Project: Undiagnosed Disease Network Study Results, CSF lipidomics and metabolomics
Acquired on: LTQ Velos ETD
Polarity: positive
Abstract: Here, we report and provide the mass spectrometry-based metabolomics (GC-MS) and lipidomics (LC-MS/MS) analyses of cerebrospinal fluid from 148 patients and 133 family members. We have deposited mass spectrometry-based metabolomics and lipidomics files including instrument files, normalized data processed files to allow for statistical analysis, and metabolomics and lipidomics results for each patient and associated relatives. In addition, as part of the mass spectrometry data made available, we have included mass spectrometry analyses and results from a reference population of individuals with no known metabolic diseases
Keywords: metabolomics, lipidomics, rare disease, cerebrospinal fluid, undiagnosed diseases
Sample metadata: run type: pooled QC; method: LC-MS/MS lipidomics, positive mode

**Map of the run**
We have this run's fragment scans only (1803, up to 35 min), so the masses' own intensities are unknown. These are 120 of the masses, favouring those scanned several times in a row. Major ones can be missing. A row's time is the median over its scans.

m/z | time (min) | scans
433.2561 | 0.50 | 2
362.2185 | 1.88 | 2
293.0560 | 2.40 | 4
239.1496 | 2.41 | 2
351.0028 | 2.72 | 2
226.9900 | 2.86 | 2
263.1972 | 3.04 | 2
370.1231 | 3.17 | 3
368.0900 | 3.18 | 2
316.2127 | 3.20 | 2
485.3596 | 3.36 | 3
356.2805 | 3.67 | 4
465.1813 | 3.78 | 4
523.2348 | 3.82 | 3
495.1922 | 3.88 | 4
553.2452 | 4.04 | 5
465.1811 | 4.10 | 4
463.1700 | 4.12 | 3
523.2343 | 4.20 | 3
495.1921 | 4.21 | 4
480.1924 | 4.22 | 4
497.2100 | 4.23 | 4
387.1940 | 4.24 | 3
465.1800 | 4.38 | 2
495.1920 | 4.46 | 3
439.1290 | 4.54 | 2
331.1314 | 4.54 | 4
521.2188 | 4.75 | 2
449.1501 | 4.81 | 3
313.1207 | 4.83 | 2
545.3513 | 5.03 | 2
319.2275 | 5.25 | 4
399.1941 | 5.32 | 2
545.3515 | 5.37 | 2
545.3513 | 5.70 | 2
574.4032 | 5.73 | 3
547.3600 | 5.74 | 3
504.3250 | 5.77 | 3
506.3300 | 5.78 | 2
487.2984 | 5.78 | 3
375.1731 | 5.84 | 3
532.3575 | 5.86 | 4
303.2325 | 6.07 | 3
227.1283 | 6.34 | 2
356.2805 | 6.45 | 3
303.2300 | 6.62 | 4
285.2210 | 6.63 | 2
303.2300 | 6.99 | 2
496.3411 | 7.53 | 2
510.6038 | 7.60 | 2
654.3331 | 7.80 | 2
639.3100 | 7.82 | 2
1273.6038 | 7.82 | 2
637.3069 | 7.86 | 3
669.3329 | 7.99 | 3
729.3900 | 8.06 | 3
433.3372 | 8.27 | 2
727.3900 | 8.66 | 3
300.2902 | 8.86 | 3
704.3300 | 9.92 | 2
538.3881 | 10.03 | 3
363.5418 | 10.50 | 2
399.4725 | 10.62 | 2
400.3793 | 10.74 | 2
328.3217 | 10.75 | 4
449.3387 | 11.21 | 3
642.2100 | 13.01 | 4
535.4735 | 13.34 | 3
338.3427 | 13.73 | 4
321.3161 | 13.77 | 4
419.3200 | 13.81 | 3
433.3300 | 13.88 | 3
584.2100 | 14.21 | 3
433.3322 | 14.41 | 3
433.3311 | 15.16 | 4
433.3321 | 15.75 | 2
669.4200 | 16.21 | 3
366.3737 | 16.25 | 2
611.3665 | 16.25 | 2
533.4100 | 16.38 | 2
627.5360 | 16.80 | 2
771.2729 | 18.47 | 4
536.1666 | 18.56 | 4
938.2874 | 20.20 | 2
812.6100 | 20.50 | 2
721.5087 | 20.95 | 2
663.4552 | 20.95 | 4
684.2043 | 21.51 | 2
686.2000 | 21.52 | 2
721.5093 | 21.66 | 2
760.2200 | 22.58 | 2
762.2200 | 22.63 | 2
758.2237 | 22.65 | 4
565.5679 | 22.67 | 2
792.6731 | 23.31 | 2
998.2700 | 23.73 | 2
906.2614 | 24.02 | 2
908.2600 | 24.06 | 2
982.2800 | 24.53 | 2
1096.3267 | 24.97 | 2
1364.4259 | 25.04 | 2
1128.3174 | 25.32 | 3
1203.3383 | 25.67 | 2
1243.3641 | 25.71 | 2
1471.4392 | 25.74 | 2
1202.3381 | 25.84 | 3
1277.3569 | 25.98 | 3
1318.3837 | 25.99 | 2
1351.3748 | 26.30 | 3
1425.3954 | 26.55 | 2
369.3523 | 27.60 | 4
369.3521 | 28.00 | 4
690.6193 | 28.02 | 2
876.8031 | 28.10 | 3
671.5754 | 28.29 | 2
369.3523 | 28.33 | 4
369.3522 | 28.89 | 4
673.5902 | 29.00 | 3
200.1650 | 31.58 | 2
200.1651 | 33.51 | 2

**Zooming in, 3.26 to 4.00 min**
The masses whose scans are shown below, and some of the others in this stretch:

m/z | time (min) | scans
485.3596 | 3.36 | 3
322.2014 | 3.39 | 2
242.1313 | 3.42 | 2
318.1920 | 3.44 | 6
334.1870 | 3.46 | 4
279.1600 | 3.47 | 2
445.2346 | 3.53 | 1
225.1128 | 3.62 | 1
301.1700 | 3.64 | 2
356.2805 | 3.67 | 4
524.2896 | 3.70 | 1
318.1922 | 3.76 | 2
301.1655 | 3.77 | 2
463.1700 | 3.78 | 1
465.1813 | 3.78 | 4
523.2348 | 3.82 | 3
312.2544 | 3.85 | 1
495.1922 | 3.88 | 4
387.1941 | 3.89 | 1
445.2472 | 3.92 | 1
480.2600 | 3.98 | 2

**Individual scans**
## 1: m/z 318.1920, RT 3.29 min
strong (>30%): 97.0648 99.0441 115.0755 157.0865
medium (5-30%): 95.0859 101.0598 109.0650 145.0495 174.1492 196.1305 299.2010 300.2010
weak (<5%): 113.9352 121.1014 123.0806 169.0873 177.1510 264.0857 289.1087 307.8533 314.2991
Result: Ion formula probably C15H28NO6+.
Peak formulas, by exact mass:
  174.1492 C9H20NO2+
  169.0873 C9H13O3+
  157.0865 C8H13O3+
  145.0495 C6H9O4+
  123.0806 C8H11O+
  115.0755 C6H11O2+
  109.0650 C7H9O+
  101.0598 C5H9O2+
  99.0441 C5H7O2+
  97.0648 C6H9O+
  95.0859 C7H11+

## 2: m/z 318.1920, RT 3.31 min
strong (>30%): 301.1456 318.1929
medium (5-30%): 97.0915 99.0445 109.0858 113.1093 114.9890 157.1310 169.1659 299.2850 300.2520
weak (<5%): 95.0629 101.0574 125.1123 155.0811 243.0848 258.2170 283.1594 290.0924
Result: Ion formula C15H28NO6+; adduct and structure open. A better scan would help confirm this.

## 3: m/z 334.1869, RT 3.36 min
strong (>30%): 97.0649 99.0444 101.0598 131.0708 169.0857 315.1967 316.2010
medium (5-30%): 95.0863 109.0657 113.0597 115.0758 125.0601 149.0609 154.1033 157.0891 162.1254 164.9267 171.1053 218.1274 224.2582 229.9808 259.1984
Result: Likely formula C15H24O7 ([M+NH4]+, ion C15H28NO7+). A better scan would help confirm this.
Peak formulas, by exact mass:
  169.0857 C9H13O3+
  149.0609 C9H9O2+
  131.0708 C6H11O3+
  125.0601 C7H9O2+
  115.0758 C6H11O2+
  113.0597 C6H9O2+
  109.0657 C7H9O+
  101.0598 C5H9O2+
  99.0444 C5H7O2+
  97.0649 C6H9O+
  95.0863 C7H11+

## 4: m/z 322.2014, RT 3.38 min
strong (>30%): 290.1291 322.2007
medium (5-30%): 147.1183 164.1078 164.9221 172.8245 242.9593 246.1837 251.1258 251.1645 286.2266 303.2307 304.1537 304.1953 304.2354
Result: Ion formula C18H28NO4+; adduct and structure open. A better scan would help confirm this.

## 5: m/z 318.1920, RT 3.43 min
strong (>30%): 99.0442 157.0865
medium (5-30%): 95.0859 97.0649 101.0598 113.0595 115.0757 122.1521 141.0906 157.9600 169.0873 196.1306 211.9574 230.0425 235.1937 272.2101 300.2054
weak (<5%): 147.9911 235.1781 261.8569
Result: Likely formula C15H24O6 ([M+NH4]+, ion C15H28NO6+).
Peak formulas, by exact mass:
  169.0873 C9H13O3+
  157.0865 C8H13O3+
  141.0906 C8H13O2+
  115.0757 C6H11O2+
  113.0595 C6H9O2+
  101.0598 C5H9O2+
  99.0442 C5H7O2+
  97.0649 C6H9O+
  95.0859 C7H11+

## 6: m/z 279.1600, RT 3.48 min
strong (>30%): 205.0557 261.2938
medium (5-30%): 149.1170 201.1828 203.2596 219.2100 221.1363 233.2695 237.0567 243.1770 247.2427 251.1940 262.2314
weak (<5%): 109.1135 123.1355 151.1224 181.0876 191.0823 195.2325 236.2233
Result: Ion formula C16H23O4+; adduct and structure open. A better scan would help confirm this.

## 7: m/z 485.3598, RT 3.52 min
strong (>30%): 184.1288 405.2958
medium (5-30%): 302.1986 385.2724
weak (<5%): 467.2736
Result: Ion formula probably C26H49N2O6+. A better scan would help confirm this.

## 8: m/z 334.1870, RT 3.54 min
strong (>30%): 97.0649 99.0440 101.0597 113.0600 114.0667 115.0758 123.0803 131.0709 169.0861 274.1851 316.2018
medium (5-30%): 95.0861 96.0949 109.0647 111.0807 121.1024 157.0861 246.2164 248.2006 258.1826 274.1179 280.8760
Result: Likely formula C15H24O7 ([M+NH4]+, ion C15H28NO7+). A better scan would help confirm this.
Peak formulas, by exact mass:
  169.0861 C9H13O3+
  157.0861 C8H13O3+
  131.0709 C6H11O3+
  123.0803 C8H11O+
  121.1024 C9H13+
  115.0758 C6H11O2+
  113.0600 C6H9O2+
  111.0807 C7H11O+
  109.0647 C7H9O+
  101.0597 C5H9O2+
  99.0440 C5H7O2+
  97.0649 C6H9O+
  95.0861 C7H11+

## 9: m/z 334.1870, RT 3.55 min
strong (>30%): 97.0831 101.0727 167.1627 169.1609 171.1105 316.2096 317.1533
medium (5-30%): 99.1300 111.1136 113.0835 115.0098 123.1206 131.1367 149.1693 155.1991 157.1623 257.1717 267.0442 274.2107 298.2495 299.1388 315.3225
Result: Ion formula probably C15H28NO7+. A better scan would help confirm this. Some main peaks are unassigned, so the spectrum may be mixed.

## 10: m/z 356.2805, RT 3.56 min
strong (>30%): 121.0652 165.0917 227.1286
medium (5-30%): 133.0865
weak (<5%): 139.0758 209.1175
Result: [M+NH4]+ of C20H34O4; a weak lead is CC(C)(C)CC(C)(C)c1ccc(OCCOCCOCCO)cc1 or something close to it. Class: Benzene and substituted derivatives.
Peak formulas, by exact mass:
  227.1286 C12H19O4+
  165.0917 C10H13O2+
  139.0758 C8H11O2+
  121.0652 C8H9O+
Chance of each structure for C20H34O4 [M+NH4]+:
  0.38 CC(C)(C)CC(C)(C)c1ccc(OCCOCCOCCO)cc1
  0.06 CCCCCC(C)(C)c1ccc(OCCOCCOCCO)cc1
  0.56 something else

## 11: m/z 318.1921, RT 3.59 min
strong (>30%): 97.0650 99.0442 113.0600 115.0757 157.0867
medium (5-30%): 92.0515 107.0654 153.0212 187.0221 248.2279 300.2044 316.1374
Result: Likely formula C15H24O6 ([M+NH4]+, ion C15H28NO6+).
Peak formulas, by exact mass:
  157.0867 C8H13O3+
  115.0757 C6H11O2+
  113.0600 C6H9O2+
  99.0442 C5H7O2+
  97.0650 C6H9O+

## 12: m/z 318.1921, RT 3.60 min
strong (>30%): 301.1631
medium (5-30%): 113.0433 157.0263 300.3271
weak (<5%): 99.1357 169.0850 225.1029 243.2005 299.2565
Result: Ion formula probably C15H28NO6+. A better scan would help confirm this.

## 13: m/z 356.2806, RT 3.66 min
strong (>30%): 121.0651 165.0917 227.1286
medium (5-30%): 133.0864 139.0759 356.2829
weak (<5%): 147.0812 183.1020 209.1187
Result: [M+NH4]+ of C20H34O4; a weak lead is CC(C)(C)CC(C)(C)c1ccc(OCCOCCOCCO)cc1 or something close to it. Class: Benzene and substituted derivatives.
Peak formulas, by exact mass:
  356.2829 precursor
  227.1286 C12H19O4+
  165.0917 C10H13O2+
  139.0759 C8H11O2+
  121.0651 C8H9O+
Chance of each structure for C20H34O4 [M+NH4]+:
  0.38 CC(C)(C)CC(C)(C)c1ccc(OCCOCCOCCO)cc1
  0.06 CCCCCC(C)(C)c1ccc(OCCOCCOCCO)cc1
  0.56 something else

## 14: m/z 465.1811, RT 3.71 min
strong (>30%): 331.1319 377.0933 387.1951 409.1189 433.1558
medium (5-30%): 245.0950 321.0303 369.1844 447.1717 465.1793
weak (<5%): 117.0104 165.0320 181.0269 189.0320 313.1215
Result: Precursor loses CH4O to 433.1558, C4H8 to 409.1189.

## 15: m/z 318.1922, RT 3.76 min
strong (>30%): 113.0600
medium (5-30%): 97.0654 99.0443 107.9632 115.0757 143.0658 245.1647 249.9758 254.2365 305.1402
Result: Likely formula C15H24O6 ([M+NH4]+, ion C15H28NO6+). A better scan would help confirm this.
Peak formulas, by exact mass:
  115.0757 C6H11O2+
  113.0600 C6H9O2+
  99.0443 C5H7O2+
  97.0654 C6H9O+

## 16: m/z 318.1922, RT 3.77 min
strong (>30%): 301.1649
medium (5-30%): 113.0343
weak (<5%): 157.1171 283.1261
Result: Ion formula probably C15H28NO6+. A better scan would help confirm this.
Peak formulas, by exact mass:
  301.1649 C15H25O6+ (loss of NH3)

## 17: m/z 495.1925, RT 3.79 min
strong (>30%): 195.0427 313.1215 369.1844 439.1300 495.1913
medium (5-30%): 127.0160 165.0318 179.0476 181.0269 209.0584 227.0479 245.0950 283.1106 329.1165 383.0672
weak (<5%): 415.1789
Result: Precursor loses C4H8 to 439.1300. Ranked ion formulas (unconfirmed): C21H37O9P2+, score 0.20.

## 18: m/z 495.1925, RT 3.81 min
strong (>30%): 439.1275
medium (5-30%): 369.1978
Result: Ranked ion formulas (unconfirmed): C21H37O9P2+, score 0.18.

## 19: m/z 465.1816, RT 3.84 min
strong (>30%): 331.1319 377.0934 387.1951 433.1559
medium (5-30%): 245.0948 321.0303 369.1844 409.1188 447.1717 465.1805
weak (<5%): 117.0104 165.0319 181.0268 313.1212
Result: Precursor loses CH4O to 433.1559, C4H8 to 409.1188. Ranked ion formulas (unconfirmed): C27H30O5P+, score 0.09.

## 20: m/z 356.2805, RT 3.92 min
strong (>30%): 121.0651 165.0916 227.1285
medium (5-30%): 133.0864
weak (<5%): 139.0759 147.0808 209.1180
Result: [M+NH4]+ of C20H34O4; a weak lead is CC(C)(C)CC(C)(C)c1ccc(OCCOCCOCCO)cc1 or something close to it. Class: Benzene and substituted derivatives.
Peak formulas, by exact mass:
  227.1285 C12H19O4+
  165.0916 C10H13O2+
  139.0759 C8H11O2+
  121.0651 C8H9O+
Chance of each structure for C20H34O4 [M+NH4]+:
  0.38 CC(C)(C)CC(C)(C)c1ccc(OCCOCCOCCO)cc1
  0.06 CCCCCC(C)(C)c1ccc(OCCOCCOCCO)cc1
  0.56 something else

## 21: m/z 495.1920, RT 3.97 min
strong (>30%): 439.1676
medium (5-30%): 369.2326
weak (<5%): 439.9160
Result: Tentatively C=CC(=O)Nc1cccc(Oc2nc(Nc3ccc(N4CCN(C)CC4)cc3OC)ncc2Cl)c1 (C25H27ClN6O3, [M+H]+).
Peak formulas, by exact mass:
  439.1676 C22H24ClN6O2+ (loss of C3H4O)

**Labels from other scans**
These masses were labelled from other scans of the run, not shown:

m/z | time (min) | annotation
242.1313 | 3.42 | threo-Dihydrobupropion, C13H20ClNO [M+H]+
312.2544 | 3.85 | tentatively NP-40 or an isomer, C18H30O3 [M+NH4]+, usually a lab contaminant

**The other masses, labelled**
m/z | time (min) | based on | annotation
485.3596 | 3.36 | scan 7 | tentatively C26H49N2O6+
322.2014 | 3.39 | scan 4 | probably C18H28NO4+
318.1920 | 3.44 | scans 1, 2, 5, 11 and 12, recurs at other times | probably C15H24O6 [M+NH4]+ (perhaps background, or a peak's tail)
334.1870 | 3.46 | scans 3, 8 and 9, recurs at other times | probably C15H24O7 [M+NH4]+ (perhaps background, or a peak's tail)
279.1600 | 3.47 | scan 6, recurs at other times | probably C16H23O4+ (perhaps background, or a peak's tail)
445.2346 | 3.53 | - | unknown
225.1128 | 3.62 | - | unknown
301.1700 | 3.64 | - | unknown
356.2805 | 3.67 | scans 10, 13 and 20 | tentatively CC(C)(C)CC(C)(C)c1ccc(OCCOCCOCCO)cc1 or an isomer, C20H34O4 [M+NH4]+, usually a lab contaminant
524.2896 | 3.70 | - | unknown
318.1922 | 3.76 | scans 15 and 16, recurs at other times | probably C15H24O6 [M+NH4]+ (perhaps background, or a peak's tail)
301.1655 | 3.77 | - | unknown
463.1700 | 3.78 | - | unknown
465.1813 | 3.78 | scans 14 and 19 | unknown
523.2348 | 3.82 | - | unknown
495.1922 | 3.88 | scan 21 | tentatively C=CC(=O)Nc1cccc(Oc2nc(Nc3ccc(N4CCN(C)CC4)cc3OC)ncc2Cl)c1, C25H27ClN6O3 [M+H]+
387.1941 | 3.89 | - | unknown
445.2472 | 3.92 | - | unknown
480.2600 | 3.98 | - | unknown